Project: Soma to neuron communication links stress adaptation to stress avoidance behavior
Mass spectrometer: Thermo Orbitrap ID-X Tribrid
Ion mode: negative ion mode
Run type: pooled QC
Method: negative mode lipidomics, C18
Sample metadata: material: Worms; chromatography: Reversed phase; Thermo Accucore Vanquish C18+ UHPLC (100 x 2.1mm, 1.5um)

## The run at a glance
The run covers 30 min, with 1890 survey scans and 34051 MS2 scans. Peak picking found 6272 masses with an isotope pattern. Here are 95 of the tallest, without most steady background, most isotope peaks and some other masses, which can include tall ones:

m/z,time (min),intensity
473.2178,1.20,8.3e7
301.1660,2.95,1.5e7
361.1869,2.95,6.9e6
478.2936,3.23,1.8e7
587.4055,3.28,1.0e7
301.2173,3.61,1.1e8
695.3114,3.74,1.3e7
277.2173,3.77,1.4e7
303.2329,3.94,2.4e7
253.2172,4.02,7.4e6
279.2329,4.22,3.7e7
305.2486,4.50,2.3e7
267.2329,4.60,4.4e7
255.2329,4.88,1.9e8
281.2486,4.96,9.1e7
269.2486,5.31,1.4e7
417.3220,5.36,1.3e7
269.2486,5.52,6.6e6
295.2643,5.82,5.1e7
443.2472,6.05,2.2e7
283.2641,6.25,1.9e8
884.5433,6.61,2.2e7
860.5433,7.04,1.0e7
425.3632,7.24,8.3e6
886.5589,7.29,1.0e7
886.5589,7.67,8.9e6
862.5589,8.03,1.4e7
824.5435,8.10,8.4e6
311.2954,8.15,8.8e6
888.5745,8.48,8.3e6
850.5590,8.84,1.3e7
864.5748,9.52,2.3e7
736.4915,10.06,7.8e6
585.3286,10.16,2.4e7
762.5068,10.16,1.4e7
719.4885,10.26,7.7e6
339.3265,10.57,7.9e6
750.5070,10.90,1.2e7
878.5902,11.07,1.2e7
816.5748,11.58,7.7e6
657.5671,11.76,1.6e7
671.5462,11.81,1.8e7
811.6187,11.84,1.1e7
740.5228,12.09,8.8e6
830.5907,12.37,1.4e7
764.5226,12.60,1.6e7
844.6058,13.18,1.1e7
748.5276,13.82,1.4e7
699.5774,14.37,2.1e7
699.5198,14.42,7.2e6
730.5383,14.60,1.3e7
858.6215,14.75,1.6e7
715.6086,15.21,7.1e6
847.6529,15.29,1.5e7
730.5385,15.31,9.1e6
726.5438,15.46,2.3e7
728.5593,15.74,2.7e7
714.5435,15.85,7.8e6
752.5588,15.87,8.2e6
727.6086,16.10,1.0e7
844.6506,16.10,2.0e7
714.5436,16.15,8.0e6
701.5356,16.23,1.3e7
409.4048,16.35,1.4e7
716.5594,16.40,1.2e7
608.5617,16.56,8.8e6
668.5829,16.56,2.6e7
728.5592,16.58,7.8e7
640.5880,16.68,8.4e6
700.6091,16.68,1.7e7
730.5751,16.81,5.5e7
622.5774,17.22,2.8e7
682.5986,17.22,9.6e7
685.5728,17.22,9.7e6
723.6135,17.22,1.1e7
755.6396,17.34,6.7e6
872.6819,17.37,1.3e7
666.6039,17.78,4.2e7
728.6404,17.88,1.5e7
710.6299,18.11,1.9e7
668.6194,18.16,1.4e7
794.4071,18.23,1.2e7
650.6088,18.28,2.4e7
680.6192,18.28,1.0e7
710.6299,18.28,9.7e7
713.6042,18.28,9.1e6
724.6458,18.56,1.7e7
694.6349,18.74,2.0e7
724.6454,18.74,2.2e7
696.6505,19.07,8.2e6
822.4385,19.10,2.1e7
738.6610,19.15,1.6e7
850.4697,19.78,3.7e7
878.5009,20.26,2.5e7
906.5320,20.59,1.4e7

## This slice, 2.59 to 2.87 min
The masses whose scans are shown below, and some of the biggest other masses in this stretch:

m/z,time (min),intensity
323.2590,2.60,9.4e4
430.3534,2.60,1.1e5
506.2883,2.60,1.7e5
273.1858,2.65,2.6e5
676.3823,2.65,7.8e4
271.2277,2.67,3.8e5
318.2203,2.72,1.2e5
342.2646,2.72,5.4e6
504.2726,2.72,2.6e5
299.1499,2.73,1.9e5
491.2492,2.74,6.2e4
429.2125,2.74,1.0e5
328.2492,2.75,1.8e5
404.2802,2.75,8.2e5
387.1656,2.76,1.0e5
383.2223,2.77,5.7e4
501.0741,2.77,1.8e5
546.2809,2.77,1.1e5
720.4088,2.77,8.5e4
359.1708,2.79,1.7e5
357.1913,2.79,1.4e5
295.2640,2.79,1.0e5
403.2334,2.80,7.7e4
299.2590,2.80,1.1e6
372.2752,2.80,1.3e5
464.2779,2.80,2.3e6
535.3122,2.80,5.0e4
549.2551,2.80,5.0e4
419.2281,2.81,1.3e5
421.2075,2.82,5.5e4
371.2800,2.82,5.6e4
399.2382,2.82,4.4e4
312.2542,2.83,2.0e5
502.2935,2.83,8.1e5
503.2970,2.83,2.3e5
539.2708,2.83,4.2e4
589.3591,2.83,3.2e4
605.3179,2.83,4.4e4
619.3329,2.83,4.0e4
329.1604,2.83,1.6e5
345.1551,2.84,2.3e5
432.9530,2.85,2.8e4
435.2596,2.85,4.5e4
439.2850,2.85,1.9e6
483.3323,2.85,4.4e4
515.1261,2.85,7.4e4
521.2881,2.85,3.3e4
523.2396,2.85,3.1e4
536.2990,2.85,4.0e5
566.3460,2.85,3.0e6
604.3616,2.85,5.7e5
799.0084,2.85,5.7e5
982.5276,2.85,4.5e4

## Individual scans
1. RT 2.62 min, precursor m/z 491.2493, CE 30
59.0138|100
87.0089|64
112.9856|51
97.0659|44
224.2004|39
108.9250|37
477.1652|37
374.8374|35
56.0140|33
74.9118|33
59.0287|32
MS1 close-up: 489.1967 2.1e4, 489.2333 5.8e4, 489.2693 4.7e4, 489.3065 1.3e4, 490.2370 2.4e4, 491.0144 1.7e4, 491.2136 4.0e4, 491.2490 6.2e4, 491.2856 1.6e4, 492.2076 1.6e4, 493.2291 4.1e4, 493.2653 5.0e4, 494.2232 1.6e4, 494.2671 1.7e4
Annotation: Best ion formula, uncertain: C23H39O11-. This scan alone may not settle the call. Some main peaks are unassigned, so the spectrum may be mixed. The spectrum may be mixed.

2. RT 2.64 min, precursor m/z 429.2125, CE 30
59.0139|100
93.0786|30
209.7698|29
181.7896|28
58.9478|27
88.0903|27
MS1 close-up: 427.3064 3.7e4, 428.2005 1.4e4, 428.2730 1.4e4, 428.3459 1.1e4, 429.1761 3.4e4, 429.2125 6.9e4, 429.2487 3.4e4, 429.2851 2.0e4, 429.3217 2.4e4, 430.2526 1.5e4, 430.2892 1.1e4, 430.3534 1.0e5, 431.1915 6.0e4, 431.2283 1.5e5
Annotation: Best ion formula, uncertain: C21H33O9-. This scan alone may not settle the call. The spectrum may be mixed.
Peak assignments: 59.0139 C2H3O2-

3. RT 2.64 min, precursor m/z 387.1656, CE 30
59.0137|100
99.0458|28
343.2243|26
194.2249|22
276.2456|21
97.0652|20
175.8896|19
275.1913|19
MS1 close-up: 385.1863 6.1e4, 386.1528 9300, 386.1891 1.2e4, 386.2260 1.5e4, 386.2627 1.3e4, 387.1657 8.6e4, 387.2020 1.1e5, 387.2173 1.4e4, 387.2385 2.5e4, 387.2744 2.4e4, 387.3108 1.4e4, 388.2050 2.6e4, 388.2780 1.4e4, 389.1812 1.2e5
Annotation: Best ion formula, uncertain: C18H27O9-. The spectrum may be mixed.
Peak assignments: 59.0137 C2H3O2- | 97.0652 C6H9O- | 99.0458 C5H7O2-

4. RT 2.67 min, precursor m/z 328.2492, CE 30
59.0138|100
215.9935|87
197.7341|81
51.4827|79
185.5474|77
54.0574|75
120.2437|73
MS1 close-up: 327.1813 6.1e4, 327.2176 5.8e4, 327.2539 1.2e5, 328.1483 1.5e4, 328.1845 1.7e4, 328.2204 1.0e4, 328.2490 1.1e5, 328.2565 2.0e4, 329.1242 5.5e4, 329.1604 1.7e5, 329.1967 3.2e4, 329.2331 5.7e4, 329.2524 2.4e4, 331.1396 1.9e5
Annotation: Best ion formula, uncertain: C18H34NO4-. Some main peaks are unassigned, so the spectrum may be mixed.

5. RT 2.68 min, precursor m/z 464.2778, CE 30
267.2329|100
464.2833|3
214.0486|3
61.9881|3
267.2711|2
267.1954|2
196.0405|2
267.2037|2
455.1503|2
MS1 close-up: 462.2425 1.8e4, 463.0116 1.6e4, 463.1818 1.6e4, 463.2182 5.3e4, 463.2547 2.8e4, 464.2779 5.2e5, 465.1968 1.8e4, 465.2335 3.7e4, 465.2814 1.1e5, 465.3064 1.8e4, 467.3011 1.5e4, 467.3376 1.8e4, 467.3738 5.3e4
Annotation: Fragments are those of a lysophosphatidylethanolamine. Mass fits LPE 17:1, C22H44NO7P, as [M-H]-.
Peak assignments: 267.2329 C17H31O2- loss of C5H12NO5P | 464.2833 precursor

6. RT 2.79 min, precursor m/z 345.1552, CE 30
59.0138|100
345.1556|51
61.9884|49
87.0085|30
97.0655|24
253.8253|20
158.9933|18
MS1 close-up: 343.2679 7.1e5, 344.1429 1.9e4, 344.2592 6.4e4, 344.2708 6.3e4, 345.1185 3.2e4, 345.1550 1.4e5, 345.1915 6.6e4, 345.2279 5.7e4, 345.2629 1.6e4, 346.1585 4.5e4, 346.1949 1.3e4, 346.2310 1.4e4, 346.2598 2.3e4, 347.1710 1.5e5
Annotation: Best ion formula, uncertain: C16H25O8-. The spectrum may be mixed.
Peak assignments: 59.0138 C2H3O2- | 87.0085 C3H3O3- | 97.0655 C6H9O- | 158.9933 C5H3O6- loss of C11H22O2 | 345.1556 precursor

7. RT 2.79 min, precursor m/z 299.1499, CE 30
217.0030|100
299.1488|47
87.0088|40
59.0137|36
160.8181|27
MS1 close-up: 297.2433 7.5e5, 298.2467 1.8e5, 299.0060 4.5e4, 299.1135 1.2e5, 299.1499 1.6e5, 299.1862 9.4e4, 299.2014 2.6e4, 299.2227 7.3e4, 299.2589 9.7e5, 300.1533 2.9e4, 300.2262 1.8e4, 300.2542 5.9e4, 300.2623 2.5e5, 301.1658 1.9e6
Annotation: Best ion formula, uncertain: C15H23O6-. This ion alone may not settle the call. The spectrum may be mixed.

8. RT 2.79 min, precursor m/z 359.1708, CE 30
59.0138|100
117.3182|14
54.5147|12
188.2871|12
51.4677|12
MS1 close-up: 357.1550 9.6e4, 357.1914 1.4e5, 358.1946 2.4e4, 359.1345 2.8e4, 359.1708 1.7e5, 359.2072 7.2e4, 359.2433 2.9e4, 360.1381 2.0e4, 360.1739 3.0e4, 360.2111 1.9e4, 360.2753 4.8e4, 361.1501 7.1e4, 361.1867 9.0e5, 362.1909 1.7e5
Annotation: The ion is C17H27O8-. This scan alone may not settle the call.
Peak assignments: 59.0138 C2H3O2-

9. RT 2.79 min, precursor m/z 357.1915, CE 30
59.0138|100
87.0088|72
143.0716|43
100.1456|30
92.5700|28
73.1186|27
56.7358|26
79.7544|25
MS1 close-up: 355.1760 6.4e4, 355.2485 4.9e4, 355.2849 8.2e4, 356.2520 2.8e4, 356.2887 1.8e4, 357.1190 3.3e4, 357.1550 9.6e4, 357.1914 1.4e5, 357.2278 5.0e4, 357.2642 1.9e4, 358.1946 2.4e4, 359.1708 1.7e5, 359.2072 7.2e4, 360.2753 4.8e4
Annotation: The ion is C18H29O7-. The spectrum may be mixed.
Peak assignments: 59.0138 C2H3O2- | 87.0088 C3H3O3- | 143.0716 C7H11O3-

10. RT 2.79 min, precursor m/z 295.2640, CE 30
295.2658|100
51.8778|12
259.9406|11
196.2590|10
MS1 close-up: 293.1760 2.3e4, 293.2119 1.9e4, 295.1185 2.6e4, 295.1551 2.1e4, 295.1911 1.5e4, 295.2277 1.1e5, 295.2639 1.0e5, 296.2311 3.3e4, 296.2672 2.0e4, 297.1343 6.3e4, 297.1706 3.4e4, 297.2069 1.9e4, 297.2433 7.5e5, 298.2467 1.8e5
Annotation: The ion is C19H35O2-. This scan alone may not settle the call. The spectrum may be mixed.

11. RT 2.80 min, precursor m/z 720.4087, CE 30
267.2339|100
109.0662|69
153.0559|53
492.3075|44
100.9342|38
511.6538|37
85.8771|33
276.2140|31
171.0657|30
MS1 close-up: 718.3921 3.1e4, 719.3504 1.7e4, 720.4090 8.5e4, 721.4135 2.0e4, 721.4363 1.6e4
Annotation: The ion is C35H63NO12P-.

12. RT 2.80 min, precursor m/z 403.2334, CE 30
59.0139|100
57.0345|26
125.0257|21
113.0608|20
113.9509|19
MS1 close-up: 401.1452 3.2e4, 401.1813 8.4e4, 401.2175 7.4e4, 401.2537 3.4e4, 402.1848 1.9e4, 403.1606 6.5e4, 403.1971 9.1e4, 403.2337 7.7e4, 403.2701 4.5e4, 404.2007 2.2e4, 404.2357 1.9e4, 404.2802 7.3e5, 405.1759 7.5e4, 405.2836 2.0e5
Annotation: Best ion formula, uncertain: C20H35O8-. The spectrum may be mixed.
Peak assignments: 57.0345 C3H5O- | 59.0139 C2H3O2- | 113.0608 C6H9O2-

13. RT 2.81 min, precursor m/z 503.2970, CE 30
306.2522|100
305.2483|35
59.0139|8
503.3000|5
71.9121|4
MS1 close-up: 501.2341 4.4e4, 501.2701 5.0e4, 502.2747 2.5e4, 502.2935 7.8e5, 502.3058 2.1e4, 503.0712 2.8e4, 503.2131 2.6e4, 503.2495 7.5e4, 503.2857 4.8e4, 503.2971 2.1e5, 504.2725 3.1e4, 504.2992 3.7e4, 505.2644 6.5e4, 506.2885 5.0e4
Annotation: Best ion formula, uncertain: C25H45NO7P-. The selected precursor is its M+1 isotope peak.

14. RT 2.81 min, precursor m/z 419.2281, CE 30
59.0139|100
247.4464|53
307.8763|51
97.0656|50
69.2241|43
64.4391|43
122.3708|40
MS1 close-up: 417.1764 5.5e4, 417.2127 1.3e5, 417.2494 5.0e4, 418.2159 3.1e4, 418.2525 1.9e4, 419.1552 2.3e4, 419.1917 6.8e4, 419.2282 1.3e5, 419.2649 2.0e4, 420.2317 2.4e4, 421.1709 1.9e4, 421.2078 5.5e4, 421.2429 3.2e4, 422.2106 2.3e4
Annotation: Best ion formula, uncertain: C20H35O9-. Some main peaks are unassigned, so the spectrum may be mixed.

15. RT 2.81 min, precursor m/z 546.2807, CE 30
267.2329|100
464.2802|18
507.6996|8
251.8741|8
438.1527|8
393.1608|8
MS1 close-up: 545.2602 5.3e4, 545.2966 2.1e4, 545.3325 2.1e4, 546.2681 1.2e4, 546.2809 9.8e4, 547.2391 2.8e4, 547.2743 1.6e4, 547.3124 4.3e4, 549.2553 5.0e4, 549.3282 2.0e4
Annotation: Comes out with scan 5, and together they fit one molecule, C22H44NO7P, as [M-H]- there and [M-H+CH3COONa]- here. Without that clue: Level 4: C26H41ClF3N5O2 | [M-H]-.
Peak assignments: 267.2329 C17H31O2- | 393.1608 C23H25ClF3- | 464.2802 C24H39ClN5O2- loss of C2HF3

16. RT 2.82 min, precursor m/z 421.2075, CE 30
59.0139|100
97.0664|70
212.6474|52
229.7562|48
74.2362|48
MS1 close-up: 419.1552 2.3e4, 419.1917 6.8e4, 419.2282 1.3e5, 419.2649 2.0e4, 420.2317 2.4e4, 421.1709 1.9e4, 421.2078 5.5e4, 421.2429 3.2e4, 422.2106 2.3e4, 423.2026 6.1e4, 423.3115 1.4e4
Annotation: Best ion formula, uncertain: C19H33O10-.
Peak assignments: 59.0139 C2H3O2- | 97.0664 C6H9O-

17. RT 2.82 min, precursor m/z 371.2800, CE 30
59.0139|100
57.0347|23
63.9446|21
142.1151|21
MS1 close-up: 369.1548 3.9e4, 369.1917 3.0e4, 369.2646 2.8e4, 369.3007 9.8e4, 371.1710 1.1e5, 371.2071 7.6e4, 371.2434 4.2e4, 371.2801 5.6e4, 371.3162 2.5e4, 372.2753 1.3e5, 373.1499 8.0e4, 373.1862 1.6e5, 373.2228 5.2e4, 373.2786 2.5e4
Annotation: The ion is C21H39O5-.
Peak assignments: 57.0347 C3H5O- | 59.0139 C2H3O2-

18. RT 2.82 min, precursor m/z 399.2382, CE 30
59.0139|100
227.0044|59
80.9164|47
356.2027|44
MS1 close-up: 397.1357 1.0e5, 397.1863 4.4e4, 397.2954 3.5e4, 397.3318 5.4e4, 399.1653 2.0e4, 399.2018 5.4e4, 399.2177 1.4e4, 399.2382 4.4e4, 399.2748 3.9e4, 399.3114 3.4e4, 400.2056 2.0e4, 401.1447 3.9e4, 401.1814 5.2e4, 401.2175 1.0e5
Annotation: Best ion formula, uncertain: C21H35O7-. Some main peaks are unassigned, so the spectrum may be mixed. The spectrum may be mixed.

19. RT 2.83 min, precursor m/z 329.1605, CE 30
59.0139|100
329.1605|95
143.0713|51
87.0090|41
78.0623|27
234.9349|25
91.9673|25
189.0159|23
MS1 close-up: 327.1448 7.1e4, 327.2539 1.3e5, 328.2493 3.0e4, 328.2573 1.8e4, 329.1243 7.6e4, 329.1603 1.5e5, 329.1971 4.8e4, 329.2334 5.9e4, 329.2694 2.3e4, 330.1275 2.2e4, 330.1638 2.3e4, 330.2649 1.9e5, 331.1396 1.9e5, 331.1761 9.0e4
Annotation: Best ion formula, uncertain: C16H25O7-. This scan alone may not settle the call. The spectrum may be mixed.
Peak assignments: 59.0139 C2H3O2- | 87.0090 C3H3O3- | 143.0713 C7H11O3- loss of C9H14O4 | 329.1605 precursor

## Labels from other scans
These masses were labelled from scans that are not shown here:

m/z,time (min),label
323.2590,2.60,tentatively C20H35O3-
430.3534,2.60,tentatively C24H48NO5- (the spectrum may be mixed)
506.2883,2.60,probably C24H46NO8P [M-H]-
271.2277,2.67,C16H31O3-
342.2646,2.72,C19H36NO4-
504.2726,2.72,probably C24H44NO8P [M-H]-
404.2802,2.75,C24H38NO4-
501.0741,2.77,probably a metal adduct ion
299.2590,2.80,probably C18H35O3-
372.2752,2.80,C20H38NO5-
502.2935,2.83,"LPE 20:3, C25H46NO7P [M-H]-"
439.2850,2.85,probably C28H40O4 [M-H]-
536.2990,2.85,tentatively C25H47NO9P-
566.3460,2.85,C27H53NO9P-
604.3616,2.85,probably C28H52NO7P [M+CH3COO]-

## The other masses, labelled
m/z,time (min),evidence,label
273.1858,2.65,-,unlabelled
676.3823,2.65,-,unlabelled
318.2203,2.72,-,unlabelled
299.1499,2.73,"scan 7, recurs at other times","tentatively C15H23O6- (the spectrum may be mixed) (perhaps background, or a peak's tail)"
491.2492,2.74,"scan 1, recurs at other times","tentatively C23H39O11- (the spectrum may be mixed) (perhaps background, or a peak's tail)"
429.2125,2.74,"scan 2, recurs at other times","tentatively C21H33O9- (the spectrum may be mixed) (perhaps background, or a peak's tail)"
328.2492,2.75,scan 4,tentatively C18H34NO4- (the spectrum may be mixed)
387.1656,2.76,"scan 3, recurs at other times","tentatively C18H27O9- (the spectrum may be mixed) (perhaps background, or a peak's tail)"
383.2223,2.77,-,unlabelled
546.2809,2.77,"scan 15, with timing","probably C26H41ClF3N5O2 [M-H]-, though it may just be [M-H+CH3COONa]- of the molecule that gives 464.2779 (LPE 17:1)"
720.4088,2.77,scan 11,probably C35H63NO12P-
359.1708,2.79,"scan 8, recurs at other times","probably C17H27O8- (perhaps background, or a peak's tail)"
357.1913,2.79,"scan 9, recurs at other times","C18H29O7- (the spectrum may be mixed) (perhaps background, or a peak's tail)"
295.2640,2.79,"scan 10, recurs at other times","probably C19H35O2- (the spectrum may be mixed) (perhaps background, or a peak's tail)"
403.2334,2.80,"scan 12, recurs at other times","tentatively C20H35O8- (the spectrum may be mixed) (perhaps background, or a peak's tail)"
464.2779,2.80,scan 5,"LPE 17:1, C22H44NO7P [M-H]-"
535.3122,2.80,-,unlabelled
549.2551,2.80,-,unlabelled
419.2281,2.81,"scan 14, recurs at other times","tentatively C20H35O9- (the spectrum may be mixed) (perhaps background, or a peak's tail)"
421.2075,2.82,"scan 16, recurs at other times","tentatively C19H33O10- (perhaps background, or a peak's tail)"
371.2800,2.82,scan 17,C21H39O5-
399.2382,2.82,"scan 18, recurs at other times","tentatively C21H35O7- (the spectrum may be mixed) (perhaps background, or a peak's tail)"
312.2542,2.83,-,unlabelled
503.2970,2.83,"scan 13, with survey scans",probably an isotope peak of 502.2935
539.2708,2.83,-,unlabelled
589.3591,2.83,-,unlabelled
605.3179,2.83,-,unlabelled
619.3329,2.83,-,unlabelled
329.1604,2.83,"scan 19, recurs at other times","tentatively C16H25O7- (the spectrum may be mixed) (perhaps background, or a peak's tail)"
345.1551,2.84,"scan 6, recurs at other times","tentatively C16H25O8- (the spectrum may be mixed) (perhaps background, or a peak's tail)"
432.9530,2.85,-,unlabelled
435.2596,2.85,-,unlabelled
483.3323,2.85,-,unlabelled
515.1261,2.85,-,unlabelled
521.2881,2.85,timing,probably [M-H+CH3COONa]- of the molecule that gives 439.2850 (C28H40O4)
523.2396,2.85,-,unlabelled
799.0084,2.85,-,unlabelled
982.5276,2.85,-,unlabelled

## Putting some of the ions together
- At 2.85 min, 2 masses probably come from one molecule, C28H40O4: 439.2850 [M-H]- and 521.2881 [M-H+CH3COONa]-.